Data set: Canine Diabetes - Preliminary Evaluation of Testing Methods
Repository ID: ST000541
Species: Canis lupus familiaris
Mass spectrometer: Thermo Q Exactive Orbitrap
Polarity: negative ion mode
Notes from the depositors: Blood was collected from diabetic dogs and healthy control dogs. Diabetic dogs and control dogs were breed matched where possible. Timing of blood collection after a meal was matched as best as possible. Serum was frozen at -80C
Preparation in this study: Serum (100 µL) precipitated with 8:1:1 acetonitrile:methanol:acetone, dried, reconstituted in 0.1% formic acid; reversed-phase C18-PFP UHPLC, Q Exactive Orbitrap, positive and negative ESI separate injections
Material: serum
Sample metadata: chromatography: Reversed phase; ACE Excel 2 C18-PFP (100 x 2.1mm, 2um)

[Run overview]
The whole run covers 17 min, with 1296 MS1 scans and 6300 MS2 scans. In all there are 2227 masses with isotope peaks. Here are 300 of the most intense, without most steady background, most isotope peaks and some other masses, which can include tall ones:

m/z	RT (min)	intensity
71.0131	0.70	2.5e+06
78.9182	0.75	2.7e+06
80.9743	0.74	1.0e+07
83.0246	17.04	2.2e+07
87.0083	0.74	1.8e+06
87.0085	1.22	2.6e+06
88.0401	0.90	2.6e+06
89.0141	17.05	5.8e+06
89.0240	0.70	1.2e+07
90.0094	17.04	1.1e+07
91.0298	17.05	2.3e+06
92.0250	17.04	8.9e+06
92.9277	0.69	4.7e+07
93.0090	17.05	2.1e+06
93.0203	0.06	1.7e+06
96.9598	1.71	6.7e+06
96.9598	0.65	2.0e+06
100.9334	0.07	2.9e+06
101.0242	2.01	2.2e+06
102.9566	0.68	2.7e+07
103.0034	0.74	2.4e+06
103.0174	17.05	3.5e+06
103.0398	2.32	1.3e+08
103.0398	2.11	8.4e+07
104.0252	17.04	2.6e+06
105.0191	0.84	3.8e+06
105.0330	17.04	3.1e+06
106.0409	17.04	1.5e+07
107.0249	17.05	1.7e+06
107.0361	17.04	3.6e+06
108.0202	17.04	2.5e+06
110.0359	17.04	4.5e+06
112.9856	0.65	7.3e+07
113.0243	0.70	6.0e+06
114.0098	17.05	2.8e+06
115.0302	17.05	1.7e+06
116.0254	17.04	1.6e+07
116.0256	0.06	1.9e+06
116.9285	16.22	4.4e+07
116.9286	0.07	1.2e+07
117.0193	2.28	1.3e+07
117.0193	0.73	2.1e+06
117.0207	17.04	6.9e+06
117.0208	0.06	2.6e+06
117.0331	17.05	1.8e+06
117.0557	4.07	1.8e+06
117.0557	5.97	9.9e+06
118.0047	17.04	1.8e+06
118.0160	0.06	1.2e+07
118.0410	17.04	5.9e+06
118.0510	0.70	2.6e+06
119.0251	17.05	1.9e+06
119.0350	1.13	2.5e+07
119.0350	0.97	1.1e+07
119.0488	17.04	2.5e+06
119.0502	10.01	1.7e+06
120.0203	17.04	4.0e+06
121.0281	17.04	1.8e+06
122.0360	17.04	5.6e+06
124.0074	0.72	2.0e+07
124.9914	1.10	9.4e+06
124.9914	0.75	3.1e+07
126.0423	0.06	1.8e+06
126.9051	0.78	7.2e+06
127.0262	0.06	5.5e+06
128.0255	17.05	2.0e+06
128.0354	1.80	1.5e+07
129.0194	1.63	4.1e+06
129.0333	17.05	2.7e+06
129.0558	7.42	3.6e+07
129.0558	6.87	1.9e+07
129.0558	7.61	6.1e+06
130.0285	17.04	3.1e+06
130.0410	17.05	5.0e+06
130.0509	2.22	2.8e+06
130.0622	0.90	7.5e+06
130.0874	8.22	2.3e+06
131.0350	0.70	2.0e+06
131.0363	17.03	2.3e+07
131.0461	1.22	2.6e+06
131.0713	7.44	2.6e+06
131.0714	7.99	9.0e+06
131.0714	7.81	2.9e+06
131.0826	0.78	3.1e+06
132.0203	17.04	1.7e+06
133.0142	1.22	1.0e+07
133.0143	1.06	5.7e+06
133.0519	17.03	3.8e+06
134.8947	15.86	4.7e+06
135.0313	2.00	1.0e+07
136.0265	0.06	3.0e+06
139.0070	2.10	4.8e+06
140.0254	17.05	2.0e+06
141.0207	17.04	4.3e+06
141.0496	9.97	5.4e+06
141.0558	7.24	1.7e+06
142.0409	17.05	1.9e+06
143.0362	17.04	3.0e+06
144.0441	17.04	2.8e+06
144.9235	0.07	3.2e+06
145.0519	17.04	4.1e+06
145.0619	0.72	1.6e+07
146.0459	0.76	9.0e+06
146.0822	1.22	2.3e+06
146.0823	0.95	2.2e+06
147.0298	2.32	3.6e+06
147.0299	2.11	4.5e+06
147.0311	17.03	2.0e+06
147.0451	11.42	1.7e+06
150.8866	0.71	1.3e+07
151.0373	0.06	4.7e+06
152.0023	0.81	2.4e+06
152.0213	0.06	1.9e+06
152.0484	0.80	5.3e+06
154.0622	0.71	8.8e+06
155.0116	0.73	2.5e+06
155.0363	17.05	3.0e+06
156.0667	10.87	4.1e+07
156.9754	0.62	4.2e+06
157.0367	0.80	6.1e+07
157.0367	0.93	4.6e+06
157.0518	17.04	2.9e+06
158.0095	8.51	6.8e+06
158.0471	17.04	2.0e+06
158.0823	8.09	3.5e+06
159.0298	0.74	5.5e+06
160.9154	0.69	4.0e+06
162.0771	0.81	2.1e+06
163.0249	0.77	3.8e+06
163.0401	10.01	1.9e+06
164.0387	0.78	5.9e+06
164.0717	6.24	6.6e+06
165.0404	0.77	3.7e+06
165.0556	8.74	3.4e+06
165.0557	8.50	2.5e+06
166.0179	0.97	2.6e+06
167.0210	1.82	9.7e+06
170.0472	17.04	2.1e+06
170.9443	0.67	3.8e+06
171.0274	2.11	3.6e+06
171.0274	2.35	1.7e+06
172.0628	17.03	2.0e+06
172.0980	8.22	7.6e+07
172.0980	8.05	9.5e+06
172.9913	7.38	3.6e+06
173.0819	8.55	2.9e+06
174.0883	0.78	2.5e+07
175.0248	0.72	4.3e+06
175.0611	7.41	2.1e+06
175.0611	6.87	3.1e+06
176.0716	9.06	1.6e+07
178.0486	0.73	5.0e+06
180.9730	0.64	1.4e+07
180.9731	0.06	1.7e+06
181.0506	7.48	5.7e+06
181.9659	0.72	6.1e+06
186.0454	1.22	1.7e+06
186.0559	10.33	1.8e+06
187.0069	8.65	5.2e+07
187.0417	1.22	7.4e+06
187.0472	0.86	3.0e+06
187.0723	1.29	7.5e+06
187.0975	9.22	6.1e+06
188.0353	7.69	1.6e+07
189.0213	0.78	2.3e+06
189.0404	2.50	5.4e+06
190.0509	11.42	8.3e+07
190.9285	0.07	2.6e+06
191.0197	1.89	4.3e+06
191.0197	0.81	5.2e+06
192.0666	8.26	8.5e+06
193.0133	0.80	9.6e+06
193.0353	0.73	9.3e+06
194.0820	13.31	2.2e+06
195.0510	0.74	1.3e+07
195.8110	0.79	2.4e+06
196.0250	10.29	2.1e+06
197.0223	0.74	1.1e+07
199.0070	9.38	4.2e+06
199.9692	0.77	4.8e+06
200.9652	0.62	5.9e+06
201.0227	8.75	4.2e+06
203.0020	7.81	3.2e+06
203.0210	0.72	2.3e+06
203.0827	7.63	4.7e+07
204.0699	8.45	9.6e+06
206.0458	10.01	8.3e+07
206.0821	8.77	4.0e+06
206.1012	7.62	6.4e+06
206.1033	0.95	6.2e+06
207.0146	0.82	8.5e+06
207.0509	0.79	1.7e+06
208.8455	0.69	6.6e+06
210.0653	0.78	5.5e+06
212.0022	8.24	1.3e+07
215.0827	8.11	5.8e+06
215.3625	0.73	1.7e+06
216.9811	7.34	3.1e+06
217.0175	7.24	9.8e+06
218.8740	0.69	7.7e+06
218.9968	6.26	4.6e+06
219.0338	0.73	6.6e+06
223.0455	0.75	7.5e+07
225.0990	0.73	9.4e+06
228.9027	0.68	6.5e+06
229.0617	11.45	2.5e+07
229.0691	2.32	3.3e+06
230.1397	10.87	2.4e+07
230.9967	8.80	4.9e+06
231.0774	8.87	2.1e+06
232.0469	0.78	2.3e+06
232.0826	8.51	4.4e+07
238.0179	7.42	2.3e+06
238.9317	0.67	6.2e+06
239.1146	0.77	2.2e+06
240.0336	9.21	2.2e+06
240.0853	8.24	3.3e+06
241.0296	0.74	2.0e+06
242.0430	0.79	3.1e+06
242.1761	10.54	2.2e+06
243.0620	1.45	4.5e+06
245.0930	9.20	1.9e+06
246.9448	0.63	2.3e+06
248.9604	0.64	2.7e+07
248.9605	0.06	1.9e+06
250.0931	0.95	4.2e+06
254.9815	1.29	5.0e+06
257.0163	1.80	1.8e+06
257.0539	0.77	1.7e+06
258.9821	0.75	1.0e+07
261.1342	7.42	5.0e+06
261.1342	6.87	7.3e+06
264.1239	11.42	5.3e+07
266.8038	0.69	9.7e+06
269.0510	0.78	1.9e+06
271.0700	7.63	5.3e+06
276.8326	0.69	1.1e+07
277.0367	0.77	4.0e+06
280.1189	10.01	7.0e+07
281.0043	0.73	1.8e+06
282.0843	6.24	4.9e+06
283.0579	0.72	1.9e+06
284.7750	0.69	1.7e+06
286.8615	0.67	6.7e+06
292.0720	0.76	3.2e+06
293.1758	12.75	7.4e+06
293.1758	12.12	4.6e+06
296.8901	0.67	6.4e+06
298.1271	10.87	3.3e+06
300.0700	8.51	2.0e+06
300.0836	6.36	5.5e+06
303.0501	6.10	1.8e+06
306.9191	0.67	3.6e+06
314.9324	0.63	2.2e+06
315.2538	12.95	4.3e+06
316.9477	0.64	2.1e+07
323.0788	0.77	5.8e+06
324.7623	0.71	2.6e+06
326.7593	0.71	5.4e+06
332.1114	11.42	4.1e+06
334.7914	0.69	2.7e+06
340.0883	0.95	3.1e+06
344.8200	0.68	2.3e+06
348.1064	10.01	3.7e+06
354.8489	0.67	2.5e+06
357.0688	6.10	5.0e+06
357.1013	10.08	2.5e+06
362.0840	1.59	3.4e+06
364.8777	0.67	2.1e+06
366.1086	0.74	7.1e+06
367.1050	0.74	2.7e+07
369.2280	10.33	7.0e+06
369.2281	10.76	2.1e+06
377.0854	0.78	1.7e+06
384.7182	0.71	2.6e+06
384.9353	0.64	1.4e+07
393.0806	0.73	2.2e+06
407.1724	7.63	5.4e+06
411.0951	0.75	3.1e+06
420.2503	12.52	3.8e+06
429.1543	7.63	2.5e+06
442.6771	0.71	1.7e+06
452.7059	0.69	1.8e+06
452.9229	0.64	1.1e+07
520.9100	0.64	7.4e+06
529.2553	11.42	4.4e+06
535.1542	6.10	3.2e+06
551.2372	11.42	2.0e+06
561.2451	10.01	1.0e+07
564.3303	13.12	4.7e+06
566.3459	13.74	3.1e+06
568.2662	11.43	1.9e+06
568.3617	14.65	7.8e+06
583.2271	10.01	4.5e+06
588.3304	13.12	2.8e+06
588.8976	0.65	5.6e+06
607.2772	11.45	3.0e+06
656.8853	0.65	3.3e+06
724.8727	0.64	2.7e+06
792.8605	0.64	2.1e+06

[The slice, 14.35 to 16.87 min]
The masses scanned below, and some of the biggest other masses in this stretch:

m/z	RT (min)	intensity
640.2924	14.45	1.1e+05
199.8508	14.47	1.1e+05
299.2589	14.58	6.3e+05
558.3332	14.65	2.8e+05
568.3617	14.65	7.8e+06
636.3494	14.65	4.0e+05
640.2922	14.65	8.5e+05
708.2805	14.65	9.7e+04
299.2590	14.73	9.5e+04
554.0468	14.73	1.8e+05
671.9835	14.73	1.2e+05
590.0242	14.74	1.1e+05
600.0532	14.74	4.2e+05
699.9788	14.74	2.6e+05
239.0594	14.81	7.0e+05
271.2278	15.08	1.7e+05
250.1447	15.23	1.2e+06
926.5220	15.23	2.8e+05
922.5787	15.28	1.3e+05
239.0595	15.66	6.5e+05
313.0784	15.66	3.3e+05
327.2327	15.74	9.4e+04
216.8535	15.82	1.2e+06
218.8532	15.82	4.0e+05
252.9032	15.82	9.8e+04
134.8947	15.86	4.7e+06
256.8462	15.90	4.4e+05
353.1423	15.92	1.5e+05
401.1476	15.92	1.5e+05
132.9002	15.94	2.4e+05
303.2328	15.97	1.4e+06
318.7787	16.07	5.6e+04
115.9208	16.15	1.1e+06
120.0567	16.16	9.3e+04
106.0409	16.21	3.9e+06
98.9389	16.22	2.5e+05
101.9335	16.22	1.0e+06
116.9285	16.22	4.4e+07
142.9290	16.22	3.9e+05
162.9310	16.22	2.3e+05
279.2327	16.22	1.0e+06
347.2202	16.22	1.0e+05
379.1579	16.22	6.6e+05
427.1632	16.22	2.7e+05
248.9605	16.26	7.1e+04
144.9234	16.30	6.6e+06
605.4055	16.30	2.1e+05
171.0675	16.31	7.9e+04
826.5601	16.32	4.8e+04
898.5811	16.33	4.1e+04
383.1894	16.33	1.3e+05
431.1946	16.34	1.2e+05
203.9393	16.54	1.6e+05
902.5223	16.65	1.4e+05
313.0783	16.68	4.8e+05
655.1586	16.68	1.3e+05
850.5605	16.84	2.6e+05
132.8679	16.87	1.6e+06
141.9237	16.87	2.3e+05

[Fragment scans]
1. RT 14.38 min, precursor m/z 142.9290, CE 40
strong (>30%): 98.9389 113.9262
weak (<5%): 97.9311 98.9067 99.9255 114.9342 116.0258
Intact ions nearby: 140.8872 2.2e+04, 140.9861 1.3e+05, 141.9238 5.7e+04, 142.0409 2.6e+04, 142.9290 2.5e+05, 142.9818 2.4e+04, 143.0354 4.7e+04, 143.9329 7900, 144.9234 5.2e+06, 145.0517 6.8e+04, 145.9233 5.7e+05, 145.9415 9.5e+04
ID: Reads as inorganic or metal-containing ion. Estimated probability 0.80.

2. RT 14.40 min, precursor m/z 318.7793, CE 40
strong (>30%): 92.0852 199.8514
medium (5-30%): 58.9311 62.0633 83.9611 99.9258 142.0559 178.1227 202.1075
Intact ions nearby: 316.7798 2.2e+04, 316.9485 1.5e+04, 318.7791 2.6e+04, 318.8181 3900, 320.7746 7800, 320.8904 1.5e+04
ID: Reads as inorganic or metal-containing ion. This scan alone may not settle the call. Estimated probability 0.78.

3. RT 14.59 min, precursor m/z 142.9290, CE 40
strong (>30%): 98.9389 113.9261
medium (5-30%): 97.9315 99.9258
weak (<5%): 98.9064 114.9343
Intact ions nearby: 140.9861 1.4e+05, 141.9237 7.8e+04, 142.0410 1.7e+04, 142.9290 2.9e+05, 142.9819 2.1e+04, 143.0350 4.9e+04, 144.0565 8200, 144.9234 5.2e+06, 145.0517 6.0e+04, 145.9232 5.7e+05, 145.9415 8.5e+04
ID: Reads as inorganic or metal-containing ion. Estimated probability 0.80.

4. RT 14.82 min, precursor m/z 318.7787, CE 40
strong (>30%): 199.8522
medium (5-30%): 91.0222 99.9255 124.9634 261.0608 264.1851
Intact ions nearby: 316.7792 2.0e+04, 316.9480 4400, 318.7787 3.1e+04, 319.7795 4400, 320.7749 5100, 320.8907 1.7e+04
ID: Reads as inorganic or metal-containing ion. Estimated probability 0.65.

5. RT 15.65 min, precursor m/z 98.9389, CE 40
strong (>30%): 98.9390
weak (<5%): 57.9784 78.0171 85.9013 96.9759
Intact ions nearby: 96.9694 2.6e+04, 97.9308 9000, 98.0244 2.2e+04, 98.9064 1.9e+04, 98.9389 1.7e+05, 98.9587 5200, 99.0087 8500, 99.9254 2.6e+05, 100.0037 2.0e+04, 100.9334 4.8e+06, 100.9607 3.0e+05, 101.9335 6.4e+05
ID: Reads as inorganic or metal-containing ion. Estimated probability 0.65.

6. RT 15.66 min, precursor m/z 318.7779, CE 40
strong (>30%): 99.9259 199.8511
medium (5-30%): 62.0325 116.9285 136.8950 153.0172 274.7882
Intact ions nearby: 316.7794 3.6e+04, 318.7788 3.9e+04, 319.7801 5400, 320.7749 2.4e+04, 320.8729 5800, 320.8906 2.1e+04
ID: Reads as inorganic or metal-containing ion. Estimated probability 0.80.

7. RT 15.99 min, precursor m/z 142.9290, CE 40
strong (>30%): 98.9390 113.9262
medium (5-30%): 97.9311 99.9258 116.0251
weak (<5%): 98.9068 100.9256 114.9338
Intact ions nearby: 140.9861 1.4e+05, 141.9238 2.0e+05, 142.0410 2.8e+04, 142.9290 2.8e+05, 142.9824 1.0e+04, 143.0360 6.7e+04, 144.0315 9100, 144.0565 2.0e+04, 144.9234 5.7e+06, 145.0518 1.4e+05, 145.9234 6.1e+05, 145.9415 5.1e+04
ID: Reads as inorganic or metal-containing ion. Estimated probability 0.80.

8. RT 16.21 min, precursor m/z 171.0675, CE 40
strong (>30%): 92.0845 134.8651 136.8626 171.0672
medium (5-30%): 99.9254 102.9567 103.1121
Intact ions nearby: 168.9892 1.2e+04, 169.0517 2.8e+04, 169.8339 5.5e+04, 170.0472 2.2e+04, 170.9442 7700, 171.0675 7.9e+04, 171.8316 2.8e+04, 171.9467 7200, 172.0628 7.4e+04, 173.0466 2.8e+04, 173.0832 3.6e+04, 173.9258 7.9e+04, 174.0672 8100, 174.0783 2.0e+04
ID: Reads as inorganic or metal-containing ion. Estimated probability 0.80.

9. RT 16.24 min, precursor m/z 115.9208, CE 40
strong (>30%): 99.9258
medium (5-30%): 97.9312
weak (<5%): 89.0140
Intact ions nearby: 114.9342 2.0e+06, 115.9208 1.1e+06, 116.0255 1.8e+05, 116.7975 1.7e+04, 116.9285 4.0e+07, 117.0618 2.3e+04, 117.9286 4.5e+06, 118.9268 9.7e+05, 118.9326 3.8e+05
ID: Reads as inorganic or metal-containing ion. Estimated probability 0.80.

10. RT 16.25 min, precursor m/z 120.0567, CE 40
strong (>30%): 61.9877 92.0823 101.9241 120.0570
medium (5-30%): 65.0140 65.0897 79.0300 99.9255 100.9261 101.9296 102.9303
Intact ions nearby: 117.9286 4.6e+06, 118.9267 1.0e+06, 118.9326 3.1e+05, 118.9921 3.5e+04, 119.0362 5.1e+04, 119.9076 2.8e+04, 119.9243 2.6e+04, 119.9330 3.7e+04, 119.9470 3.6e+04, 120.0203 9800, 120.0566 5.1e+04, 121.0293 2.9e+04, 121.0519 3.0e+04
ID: Reads as inorganic or metal-containing ion. Estimated probability 0.80. The spectrum may be mixed.

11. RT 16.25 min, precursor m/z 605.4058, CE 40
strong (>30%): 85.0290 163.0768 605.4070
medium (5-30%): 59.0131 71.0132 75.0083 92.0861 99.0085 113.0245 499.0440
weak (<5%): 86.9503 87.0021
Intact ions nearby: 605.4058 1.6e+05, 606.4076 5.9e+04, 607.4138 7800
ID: Ion C35H57O8-, likely [M-H]- of C35H58O8; structure open. Estimated probability 0.96.
Possible structures for C35H58O8 [M-H]- (probability):
Cc1c(C)c2c(c(C)c1OC1OC(C(=O)O)C(O)C(O)C1O)CCC(C)(CCCC(C)CCCC(C)CCCC(C)C)O2 (in silico), p=0.16
not listed, p=0.84
Annotated peaks:
59.0131: C2H3O2-
71.0132: C3H3O2-
75.0083: C2H3O3-
85.0290: C4H5O2-
99.0085: C4H3O3-
113.0245: C5H5O3-
163.0768: C10H11O2-
605.4070: precursor

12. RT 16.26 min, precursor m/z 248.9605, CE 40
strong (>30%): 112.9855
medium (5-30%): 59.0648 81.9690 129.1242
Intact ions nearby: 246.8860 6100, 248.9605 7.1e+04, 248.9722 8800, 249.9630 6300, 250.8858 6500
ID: Reads as inorganic or metal-containing ion. Estimated probability 0.65.

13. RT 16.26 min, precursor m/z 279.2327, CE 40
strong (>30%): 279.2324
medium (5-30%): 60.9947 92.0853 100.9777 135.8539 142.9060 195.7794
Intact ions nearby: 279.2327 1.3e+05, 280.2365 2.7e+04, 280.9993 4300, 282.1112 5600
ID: Best ion formula, uncertain: C18H31O2-. May be an in-source fragment.

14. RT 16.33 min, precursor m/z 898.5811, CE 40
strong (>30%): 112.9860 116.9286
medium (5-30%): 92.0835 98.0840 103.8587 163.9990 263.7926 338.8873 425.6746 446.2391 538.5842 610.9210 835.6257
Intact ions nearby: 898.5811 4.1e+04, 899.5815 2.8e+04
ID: Best ion formula, uncertain: C48H85NO12P-. Another ion of the same compound would help confirm this. Much of the strong signal is not assigned to this ion.

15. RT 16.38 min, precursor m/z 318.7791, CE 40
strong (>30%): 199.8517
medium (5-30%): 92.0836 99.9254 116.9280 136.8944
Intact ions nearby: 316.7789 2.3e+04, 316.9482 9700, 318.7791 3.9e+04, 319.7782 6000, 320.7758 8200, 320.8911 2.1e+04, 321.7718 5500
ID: Reads as inorganic or metal-containing ion. This scan alone may not settle the call. Estimated probability 0.78.

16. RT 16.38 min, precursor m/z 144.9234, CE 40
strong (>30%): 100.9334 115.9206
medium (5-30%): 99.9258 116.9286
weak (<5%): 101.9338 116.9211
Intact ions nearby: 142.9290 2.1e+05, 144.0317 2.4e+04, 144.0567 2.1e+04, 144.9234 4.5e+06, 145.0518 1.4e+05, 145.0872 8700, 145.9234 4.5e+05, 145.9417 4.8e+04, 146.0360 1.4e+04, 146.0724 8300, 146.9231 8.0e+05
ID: Reads as inorganic or metal-containing ion. Estimated probability 0.80.

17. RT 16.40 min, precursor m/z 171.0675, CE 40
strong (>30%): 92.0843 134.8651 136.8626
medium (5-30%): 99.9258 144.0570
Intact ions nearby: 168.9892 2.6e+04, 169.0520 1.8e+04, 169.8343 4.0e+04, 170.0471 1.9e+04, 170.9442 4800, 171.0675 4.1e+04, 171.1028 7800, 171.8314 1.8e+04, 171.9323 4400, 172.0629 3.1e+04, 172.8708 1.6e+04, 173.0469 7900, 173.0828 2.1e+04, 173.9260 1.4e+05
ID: Reads as inorganic or metal-containing ion. Estimated probability 0.80.

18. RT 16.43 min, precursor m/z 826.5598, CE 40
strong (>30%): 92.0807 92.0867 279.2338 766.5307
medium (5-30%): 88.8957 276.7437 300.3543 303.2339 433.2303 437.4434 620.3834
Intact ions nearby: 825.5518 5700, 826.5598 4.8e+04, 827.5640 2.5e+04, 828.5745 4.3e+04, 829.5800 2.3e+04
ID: Likely the lipid PC 36:4 (C44H80NO8P, [M+HCOO]-). Much of the strong signal is not assigned to this ion.

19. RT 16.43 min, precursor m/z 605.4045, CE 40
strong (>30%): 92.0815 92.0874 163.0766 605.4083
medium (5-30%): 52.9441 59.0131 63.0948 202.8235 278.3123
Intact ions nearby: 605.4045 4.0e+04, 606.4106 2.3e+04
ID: Composition C35H57O8-; not identified further. This scan alone may not settle the call.

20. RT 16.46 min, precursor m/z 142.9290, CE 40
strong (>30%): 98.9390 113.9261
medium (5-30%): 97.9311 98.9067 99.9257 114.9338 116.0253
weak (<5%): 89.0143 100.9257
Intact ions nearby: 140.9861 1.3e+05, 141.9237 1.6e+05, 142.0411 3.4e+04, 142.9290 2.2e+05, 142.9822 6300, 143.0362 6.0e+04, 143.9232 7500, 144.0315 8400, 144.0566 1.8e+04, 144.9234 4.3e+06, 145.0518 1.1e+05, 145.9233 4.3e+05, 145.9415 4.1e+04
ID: Reads as inorganic or metal-containing ion. Estimated probability 0.80.

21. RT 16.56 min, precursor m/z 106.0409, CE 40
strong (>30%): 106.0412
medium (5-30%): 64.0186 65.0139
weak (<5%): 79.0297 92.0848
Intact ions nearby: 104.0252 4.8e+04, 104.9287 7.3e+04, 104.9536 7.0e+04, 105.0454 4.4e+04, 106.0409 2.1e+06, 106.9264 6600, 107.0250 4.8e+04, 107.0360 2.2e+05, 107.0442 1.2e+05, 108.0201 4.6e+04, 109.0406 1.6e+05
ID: Ion C5H4N3-, likely [M-H]- of C5H5N3; structure open. Estimated probability 0.98.
Possible structures for C5H5N3 [M-H]- (probability):
2-(1-aminoethylidene)propanedinitrile, CC(N)=C(C#N)C#N, p=0.06
CC(CC#N)=NC#N (in silico), p=0.05
not listed, p=0.89
Annotated peaks:
64.0186: C4H2N- (CH2N2 lost)
65.0139: C3HN2- (C2H3N lost)
79.0297: C4H3N2- (HCN lost)
106.0412: precursor

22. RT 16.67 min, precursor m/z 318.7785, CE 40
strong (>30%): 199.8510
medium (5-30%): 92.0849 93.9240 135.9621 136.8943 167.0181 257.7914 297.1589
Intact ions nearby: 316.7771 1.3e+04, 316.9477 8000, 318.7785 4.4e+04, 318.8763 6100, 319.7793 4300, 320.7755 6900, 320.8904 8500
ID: Reads as inorganic or metal-containing ion. Estimated probability 0.80.

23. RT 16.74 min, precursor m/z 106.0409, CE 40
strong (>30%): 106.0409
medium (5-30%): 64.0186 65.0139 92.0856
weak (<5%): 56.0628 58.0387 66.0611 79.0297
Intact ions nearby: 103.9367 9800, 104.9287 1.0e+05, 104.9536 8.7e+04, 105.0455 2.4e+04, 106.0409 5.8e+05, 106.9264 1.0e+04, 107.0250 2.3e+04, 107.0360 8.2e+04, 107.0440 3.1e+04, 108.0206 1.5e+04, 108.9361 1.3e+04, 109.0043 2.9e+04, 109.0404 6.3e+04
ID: Ion C5H4N3-, likely [M-H]- of C5H5N3; structure open. Estimated probability 0.97.
Possible structures for C5H5N3 [M-H]- (probability):
2-(1-aminoethylidene)propanedinitrile, CC(N)=C(C#N)C#N, p=0.06
CC(CC#N)=NC#N (in silico), p=0.05
not listed, p=0.89
Annotated peaks:
64.0186: C4H2N- (CH2N2 lost)
65.0139: C3HN2- (C2H3N lost)
79.0297: C4H3N2- (HCN lost)
106.0409: precursor

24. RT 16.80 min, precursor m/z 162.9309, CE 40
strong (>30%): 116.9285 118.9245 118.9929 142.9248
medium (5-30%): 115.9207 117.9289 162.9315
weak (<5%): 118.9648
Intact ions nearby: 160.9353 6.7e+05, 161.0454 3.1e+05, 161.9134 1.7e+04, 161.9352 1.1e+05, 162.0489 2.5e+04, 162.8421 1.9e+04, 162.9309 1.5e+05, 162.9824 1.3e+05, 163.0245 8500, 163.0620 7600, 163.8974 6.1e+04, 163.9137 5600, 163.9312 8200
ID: Reads as inorganic or metal-containing ion. Estimated probability 0.80. The spectrum may be mixed.

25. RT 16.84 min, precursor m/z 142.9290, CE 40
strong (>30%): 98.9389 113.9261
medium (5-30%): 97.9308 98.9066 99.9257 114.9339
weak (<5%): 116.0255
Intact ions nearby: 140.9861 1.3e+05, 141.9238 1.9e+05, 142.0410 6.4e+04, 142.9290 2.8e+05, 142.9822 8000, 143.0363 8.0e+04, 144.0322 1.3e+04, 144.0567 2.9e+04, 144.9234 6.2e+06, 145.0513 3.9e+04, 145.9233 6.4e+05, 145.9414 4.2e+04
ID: Reads as inorganic or metal-containing ion. Estimated probability 0.80.

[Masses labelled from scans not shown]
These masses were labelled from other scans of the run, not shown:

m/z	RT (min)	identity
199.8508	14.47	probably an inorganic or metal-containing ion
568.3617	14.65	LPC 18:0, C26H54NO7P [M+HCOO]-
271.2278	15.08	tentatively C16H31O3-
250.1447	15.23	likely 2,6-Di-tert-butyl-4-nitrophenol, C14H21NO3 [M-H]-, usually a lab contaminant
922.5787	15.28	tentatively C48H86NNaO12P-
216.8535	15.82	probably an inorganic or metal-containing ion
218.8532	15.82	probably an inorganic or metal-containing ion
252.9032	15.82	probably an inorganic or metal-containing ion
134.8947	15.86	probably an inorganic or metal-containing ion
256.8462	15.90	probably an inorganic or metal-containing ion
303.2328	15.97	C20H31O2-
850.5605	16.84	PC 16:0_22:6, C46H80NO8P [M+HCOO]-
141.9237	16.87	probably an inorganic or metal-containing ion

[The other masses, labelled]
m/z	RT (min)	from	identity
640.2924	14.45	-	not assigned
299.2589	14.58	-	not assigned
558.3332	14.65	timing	probably [M+Cl]- of the molecule that gives 568.3617 (LPC 18:0)
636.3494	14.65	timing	probably [M+HCOO+HCOONa]- of the molecule that gives 568.3617 (LPC 18:0)
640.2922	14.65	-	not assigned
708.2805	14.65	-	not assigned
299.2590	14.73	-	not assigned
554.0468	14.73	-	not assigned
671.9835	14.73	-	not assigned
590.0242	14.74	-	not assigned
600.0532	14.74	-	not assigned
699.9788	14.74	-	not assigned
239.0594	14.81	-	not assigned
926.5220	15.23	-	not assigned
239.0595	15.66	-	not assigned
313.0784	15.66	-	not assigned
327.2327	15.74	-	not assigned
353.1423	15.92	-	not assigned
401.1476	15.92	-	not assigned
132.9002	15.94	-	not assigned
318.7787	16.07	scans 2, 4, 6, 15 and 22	probably an inorganic or metal-containing ion
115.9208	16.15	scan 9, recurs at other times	probably an inorganic or metal-containing ion (perhaps background, or a peak's tail)
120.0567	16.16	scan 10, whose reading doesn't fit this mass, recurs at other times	not assigned (perhaps background, or a peak's tail)
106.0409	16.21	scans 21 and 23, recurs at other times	probably C5H5N3 [M-H]- (perhaps background, or a peak's tail)
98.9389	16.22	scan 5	probably an inorganic or metal-containing ion
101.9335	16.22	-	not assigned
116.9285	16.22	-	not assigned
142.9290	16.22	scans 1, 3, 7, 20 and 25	probably an inorganic or metal-containing ion
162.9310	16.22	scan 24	probably an inorganic or metal-containing ion
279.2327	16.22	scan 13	tentatively C18H31O2-
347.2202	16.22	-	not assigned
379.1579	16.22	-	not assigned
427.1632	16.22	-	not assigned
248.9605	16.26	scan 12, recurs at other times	probably an inorganic or metal-containing ion (perhaps background, or a peak's tail)
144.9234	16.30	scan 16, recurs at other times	probably an inorganic or metal-containing ion (perhaps background, or a peak's tail)
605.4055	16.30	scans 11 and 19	probably C35H58O8 [M-H]-
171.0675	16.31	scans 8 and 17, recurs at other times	probably an inorganic or metal-containing ion (perhaps background, or a peak's tail)
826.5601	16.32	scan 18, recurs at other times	likely PC 36:4, C44H80NO8P [M+HCOO]- (the spectrum may be mixed) (perhaps background, or a peak's tail)
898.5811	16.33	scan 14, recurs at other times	tentatively C48H85NO12P- (the spectrum may be mixed) (perhaps background, or a peak's tail)
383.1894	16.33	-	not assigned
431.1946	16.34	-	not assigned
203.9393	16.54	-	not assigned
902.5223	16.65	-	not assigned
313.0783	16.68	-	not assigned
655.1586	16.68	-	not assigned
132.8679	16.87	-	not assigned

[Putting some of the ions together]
- At 14.65 min, 3 masses probably come from one molecule, LPC 18:0 (C26H54NO7P): 568.3617 [M+HCOO]-, 558.3332 [M+Cl]- and 636.3494 [M+HCOO+HCOONa]-.